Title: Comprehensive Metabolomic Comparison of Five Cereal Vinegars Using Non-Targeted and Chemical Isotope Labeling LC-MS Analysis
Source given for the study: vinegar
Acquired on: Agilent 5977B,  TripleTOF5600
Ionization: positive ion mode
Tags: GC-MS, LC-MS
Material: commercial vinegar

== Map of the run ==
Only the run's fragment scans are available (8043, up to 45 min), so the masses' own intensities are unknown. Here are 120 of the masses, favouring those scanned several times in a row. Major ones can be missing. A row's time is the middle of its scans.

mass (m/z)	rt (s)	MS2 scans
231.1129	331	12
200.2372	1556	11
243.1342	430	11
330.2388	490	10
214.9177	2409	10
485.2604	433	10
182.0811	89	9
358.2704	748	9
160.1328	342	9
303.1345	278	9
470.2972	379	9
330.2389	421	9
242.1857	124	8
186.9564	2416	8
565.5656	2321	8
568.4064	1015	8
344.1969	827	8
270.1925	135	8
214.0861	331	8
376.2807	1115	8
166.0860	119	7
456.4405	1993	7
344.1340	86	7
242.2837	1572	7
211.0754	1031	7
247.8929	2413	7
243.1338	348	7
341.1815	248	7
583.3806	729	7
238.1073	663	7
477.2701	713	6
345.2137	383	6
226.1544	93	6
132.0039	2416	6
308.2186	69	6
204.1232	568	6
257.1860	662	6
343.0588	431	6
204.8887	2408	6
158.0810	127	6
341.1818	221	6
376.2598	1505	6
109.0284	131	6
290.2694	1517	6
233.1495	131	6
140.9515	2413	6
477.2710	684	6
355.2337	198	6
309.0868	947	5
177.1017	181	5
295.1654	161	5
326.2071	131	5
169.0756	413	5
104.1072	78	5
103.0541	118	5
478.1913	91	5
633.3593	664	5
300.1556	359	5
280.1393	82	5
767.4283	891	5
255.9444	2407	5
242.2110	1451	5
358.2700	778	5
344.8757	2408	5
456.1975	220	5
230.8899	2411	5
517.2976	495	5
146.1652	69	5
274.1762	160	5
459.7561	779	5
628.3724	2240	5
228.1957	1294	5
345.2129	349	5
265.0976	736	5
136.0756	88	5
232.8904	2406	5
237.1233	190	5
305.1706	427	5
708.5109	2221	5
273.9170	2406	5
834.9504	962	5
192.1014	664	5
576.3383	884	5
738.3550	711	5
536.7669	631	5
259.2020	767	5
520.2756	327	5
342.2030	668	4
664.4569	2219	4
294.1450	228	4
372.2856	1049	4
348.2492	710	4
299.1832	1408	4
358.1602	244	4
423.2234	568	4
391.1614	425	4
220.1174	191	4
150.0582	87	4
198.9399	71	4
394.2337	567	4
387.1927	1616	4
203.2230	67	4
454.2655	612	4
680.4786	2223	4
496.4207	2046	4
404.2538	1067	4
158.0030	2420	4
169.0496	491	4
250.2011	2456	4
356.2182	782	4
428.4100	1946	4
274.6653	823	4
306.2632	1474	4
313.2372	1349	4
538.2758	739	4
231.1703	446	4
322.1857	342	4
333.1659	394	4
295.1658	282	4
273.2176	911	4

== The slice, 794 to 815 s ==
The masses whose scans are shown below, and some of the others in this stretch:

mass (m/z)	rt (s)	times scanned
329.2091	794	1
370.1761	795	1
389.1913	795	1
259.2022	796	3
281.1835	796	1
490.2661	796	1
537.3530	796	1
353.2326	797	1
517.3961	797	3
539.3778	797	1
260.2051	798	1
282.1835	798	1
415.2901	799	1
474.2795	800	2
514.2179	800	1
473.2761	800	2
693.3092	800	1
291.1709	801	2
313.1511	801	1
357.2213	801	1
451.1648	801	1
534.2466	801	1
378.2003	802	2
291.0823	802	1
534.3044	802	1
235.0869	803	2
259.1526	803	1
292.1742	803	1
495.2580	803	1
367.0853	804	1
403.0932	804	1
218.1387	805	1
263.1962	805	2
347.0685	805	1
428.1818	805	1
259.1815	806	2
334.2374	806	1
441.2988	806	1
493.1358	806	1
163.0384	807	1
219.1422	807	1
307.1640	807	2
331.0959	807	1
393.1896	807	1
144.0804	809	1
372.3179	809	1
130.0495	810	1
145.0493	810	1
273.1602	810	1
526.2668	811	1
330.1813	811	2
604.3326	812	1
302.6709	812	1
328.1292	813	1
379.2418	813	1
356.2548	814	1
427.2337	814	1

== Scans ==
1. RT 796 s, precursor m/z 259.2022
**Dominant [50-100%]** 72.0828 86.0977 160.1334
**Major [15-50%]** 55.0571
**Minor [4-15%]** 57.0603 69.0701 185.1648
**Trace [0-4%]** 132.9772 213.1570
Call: Ion formula C13H27N2O3+; adduct and structure open. May be an in-source fragment.

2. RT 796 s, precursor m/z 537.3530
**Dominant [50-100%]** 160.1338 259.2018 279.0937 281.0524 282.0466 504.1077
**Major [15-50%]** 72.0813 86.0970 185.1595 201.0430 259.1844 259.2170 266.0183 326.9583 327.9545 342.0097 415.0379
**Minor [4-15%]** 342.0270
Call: Small ions: 160.1338 C8H18NO2+, 86.0970 C5H12N+, 72.0813 C4H10N+. Possible markers: 86.0970 (leucine or isoleucine immonium).

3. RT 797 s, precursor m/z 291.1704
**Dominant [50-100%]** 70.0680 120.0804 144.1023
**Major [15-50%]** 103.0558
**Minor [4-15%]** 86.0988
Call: Small ions: 144.1023 C7H14NO2+, 120.0804 C8H10N+. Possible markers: 120.0804 (phenylalanine immonium).

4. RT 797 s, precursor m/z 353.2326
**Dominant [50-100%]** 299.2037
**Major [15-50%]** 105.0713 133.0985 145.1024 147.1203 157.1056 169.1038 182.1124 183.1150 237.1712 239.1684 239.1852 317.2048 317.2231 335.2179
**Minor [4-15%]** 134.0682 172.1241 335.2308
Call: Best ion formula, uncertain: C20H33O5+.

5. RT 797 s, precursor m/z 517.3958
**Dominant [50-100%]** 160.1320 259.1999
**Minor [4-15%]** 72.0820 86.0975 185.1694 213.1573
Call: Best ion formula, uncertain: C26H53N4O6+. This ion alone may not settle the call.

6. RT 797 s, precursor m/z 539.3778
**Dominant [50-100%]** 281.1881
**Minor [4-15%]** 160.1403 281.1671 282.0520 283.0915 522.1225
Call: Ion formula C26H52N4NaO6+; adduct and structure open. This ion alone may not settle the call. Estimated probability 0.97.

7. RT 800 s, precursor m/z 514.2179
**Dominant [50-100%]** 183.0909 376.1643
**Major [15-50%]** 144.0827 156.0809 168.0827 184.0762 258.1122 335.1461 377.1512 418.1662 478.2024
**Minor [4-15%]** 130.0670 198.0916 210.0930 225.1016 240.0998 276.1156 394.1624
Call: Small ions: 156.0809 C11H10N+.

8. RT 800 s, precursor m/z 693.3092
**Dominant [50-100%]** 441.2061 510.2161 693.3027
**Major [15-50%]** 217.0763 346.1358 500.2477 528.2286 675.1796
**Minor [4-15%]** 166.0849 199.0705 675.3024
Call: Formula C38H38F2N8O3 ([M+H]+), rings plus double bonds: 23. No structure assigned.
Fragment ions: 675.3024 C38H37F2N8O2+ (loss of H2O)

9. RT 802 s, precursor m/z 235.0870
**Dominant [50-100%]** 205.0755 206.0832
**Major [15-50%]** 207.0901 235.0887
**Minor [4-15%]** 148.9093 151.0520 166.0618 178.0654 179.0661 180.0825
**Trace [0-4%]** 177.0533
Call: Candidate ion formulas, none certain: C15H11N2O+ 0.68. If right, neutral C15H10N2O, [M+H]+. Under C15H11N2O+: assigned product ions: 205.0755 C14H9N2+, 178.0654 C13H8N+.

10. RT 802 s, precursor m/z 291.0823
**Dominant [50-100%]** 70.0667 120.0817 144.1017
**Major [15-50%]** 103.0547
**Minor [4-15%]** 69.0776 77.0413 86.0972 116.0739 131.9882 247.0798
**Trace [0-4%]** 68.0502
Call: Small ions: 120.0817 C8H10N+, 86.0972 C5H12N+. Possible markers: 120.0817 (phenylalanine immonium).

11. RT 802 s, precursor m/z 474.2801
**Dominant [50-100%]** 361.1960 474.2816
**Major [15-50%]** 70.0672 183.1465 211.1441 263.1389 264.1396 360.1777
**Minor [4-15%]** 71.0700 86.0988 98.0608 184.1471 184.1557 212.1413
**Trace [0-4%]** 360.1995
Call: Best ion formula, uncertain: C25H37N4O5+. The selected precursor is its M+1 isotope peak.

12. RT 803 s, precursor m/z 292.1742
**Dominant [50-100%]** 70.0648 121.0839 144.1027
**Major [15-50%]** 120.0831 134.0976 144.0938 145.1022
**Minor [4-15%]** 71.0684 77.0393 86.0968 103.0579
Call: Small ions: 145.1022 C11H13+, 77.0393 C6H5+, 70.0648 C4H8N+. Possible markers: 70.0648 (proline immonium).

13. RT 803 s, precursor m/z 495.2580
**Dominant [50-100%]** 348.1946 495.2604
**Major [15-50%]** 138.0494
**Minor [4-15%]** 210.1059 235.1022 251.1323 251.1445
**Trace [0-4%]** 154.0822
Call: C25H36N4NaO5+; most likely C25H36N4O5 as [M+Na]+. No structure assigned. This ion alone may not settle the call. Estimated probability 0.93.
Fragment ions: 154.0822 C3H12N3O4+ | 235.1022 C5H16N4NaO5+ | 251.1445 C18H19O+ | 495.2604 precursor

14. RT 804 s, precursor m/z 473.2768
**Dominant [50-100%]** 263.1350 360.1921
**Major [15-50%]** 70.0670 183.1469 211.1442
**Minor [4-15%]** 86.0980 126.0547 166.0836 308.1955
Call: Elutes with scan 13, and together they fit one molecule, C25H36N4O5, as [M+Na]+ there and [M+H]+ here. So this ion is probably C25H37N4O5+.
Fragment ions: 126.0547 C6H8NO2+ | 211.1442 C11H19N2O2+ | 263.1350 C9H19N4O5+ | 360.1921 C19H26N3O4+
Structure candidates for C25H36N4O5 [M+H]+, most likely first: CCC(C)C(N)C(=O)N1CCCC1C(=O)N1CCCC1C(=O)NC(Cc1ccccc1)C(=O)O (in silico) (0.06) | CC(C)CC(N)C(=O)N1CCCC1C(=O)N1CCCC1C(=O)NC(Cc1ccccc1)C(=O)O (in silico) (0.05) | something else (0.89)

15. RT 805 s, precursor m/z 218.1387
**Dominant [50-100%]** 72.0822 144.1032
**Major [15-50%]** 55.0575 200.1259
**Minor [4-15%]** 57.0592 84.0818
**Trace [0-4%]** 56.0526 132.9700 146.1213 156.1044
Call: Best ion formula, uncertain: C10H20NO4+. The call may need more than this one scan.

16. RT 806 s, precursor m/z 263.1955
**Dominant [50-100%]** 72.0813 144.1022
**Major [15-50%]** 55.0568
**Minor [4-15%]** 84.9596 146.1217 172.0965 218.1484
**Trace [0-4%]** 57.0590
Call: Best ion formula, uncertain: C12H27N2O4+. Estimated probability 0.58.
Fragment ions: 72.0813 C4H10N+ | 144.1022 C7H14NO2+

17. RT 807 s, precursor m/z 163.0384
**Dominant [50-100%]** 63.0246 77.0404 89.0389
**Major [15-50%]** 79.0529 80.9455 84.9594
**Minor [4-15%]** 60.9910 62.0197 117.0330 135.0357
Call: Losses from the precursor: C2H2O3 to 89.0389. Small ions: 89.0389 C7H5+.

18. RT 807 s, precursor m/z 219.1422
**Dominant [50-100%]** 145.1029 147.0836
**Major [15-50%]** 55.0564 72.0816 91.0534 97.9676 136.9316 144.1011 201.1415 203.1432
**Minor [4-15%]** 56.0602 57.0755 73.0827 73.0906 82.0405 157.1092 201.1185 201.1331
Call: Best ion formula, uncertain: C10H20NO4+. The selected precursor is its M+1 isotope peak.

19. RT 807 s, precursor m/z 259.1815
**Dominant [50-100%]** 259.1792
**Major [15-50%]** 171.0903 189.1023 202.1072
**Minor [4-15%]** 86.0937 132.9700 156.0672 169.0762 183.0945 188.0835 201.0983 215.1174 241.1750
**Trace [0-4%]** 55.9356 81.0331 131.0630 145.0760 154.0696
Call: Small ions: 145.0760 C9H9N2+.

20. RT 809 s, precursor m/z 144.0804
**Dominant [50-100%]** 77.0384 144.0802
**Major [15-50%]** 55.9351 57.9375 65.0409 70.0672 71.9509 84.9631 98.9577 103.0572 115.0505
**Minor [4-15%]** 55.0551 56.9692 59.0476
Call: Best ion formula, uncertain: C10H10N+. Some main peaks are unassigned, so the spectrum may be mixed.

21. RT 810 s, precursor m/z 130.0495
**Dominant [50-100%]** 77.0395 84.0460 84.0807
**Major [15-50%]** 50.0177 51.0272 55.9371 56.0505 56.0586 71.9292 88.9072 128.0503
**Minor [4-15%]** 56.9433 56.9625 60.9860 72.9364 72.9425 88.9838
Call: Ion formula C5H8NO3+; adduct and structure open.

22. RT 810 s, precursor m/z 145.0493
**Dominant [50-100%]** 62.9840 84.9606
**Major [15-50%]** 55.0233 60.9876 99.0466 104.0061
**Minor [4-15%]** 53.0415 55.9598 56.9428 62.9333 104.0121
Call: Ion formula C6H9O4+; adduct and structure open. Some main peaks are unassigned, so the spectrum may be mixed.

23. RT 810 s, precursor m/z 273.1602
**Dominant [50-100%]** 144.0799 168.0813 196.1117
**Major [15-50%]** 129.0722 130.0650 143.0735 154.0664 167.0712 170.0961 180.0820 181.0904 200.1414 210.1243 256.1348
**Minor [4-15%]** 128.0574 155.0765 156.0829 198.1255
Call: C16H21N2O2+; most likely C16H20N2O2 as [M+H]+. No structure assigned. Estimated probability 0.95.
Fragment ions: 130.0650 C9H8N+ | 143.0735 C10H9N+• | 168.0813 C12H10N+ | 170.0961 C12H12N+ | 180.0820 C13H10N+ | 196.1117 C14H14N+ (loss of C2H7NO2) | 256.1348 C16H18NO2+ (loss of NH3)
Structure candidates for C16H20N2O2 [M+H]+, most likely first: CC(C)CC1NC(C(=O)O)Cc2c1[nH]c1ccccc21 (0.12) | CCCCC1NC(C(=O)O)Cc2c1[nH]c1ccccc21 (0.06) | CC(C)=CCc1[nH]c2ccccc2c1CC(N)C(=O)O (0.04) | something else (0.78)

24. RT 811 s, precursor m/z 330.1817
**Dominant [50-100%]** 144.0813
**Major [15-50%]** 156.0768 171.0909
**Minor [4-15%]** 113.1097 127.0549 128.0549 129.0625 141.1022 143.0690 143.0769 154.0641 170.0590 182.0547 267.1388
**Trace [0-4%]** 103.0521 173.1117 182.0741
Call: Small ions: 156.0768 C6H10N3O2+, 144.0813 C10H10N+, 127.0549 C10H7+.

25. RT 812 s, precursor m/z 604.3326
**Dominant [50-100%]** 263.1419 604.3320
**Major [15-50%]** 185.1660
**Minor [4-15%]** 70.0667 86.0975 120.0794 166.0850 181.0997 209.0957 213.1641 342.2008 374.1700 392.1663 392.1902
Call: C30H46N5O8+; most likely C30H45N5O8 as [M+H]+. No structure assigned. Estimated probability 0.95.
Fragment ions: 86.0975 C5H12N+ | 166.0850 C7H10N4O+• | 185.1660 C10H21N2O+ | 209.0957 C15H13O+ | 213.1641 C16H21+ | 263.1419 C17H17N3+• | 374.1700 C19H24N3O5+ | 392.1902 C15H28N4O8+• | 604.3320 precursor

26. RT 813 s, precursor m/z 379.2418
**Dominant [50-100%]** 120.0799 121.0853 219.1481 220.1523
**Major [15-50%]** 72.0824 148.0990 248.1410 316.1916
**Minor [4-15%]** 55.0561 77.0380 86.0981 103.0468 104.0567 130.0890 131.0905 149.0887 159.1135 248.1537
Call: Best ion formula, uncertain: C20H32N3O4+. The selected precursor is its M+1 isotope peak.

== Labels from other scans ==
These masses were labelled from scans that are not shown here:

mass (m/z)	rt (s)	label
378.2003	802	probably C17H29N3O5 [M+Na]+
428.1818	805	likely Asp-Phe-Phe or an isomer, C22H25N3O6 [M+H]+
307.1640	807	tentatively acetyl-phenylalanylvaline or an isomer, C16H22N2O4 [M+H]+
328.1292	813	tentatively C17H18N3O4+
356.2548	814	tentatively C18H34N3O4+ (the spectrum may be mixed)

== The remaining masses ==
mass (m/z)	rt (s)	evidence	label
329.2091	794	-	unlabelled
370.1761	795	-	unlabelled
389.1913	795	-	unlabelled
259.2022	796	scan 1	probably C13H27N2O3+
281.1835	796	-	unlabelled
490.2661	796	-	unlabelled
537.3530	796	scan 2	unlabelled
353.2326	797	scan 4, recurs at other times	tentatively C20H33O5+ (perhaps background, or a peak's tail)
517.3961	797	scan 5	tentatively C26H53N4O6+
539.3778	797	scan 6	probably C26H52N4NaO6+
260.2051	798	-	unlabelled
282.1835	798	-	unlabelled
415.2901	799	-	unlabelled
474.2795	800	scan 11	perhaps an isotope peak of C25H37N4O5+
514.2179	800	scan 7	unlabelled
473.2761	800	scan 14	probably C25H36N4O5 [M+H]+
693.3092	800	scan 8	probably C38H38F2N8O3 [M+H]+
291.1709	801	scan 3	unlabelled
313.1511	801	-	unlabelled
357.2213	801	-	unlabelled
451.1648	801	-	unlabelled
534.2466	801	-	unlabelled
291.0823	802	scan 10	unlabelled
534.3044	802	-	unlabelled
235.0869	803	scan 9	unlabelled
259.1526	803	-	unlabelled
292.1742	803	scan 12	unlabelled
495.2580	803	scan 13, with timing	probably [M+Na]+ of the molecule that gives 473.2761 (C25H36N4O5)
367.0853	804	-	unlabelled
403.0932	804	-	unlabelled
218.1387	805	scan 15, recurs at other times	tentatively C10H20NO4+ (perhaps background, or a peak's tail)
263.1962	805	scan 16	tentatively C12H27N2O4+
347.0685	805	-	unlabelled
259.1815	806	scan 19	unlabelled
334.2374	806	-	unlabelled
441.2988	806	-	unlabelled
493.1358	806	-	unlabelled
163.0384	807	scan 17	unlabelled
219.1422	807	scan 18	perhaps an isotope peak of C10H20NO4+
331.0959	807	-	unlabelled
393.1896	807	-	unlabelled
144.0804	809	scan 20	tentatively C10H10N+ (the spectrum may be mixed)
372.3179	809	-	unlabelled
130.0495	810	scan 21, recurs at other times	probably C5H8NO3+ (perhaps background, or a peak's tail)
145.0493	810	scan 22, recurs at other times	probably C6H9O4+ (the spectrum may be mixed) (perhaps background, or a peak's tail)
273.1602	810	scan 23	probably C16H20N2O2 [M+H]+
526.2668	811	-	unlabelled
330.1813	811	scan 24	unlabelled
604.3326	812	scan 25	probably C30H45N5O8 [M+H]+
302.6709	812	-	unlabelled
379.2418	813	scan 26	perhaps an isotope peak of C20H32N3O4+
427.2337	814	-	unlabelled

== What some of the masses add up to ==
- At 800 s, 2 masses probably come from one molecule, C25H36N4O5: 473.2761 [M+H]+ and 495.2580 [M+Na]+.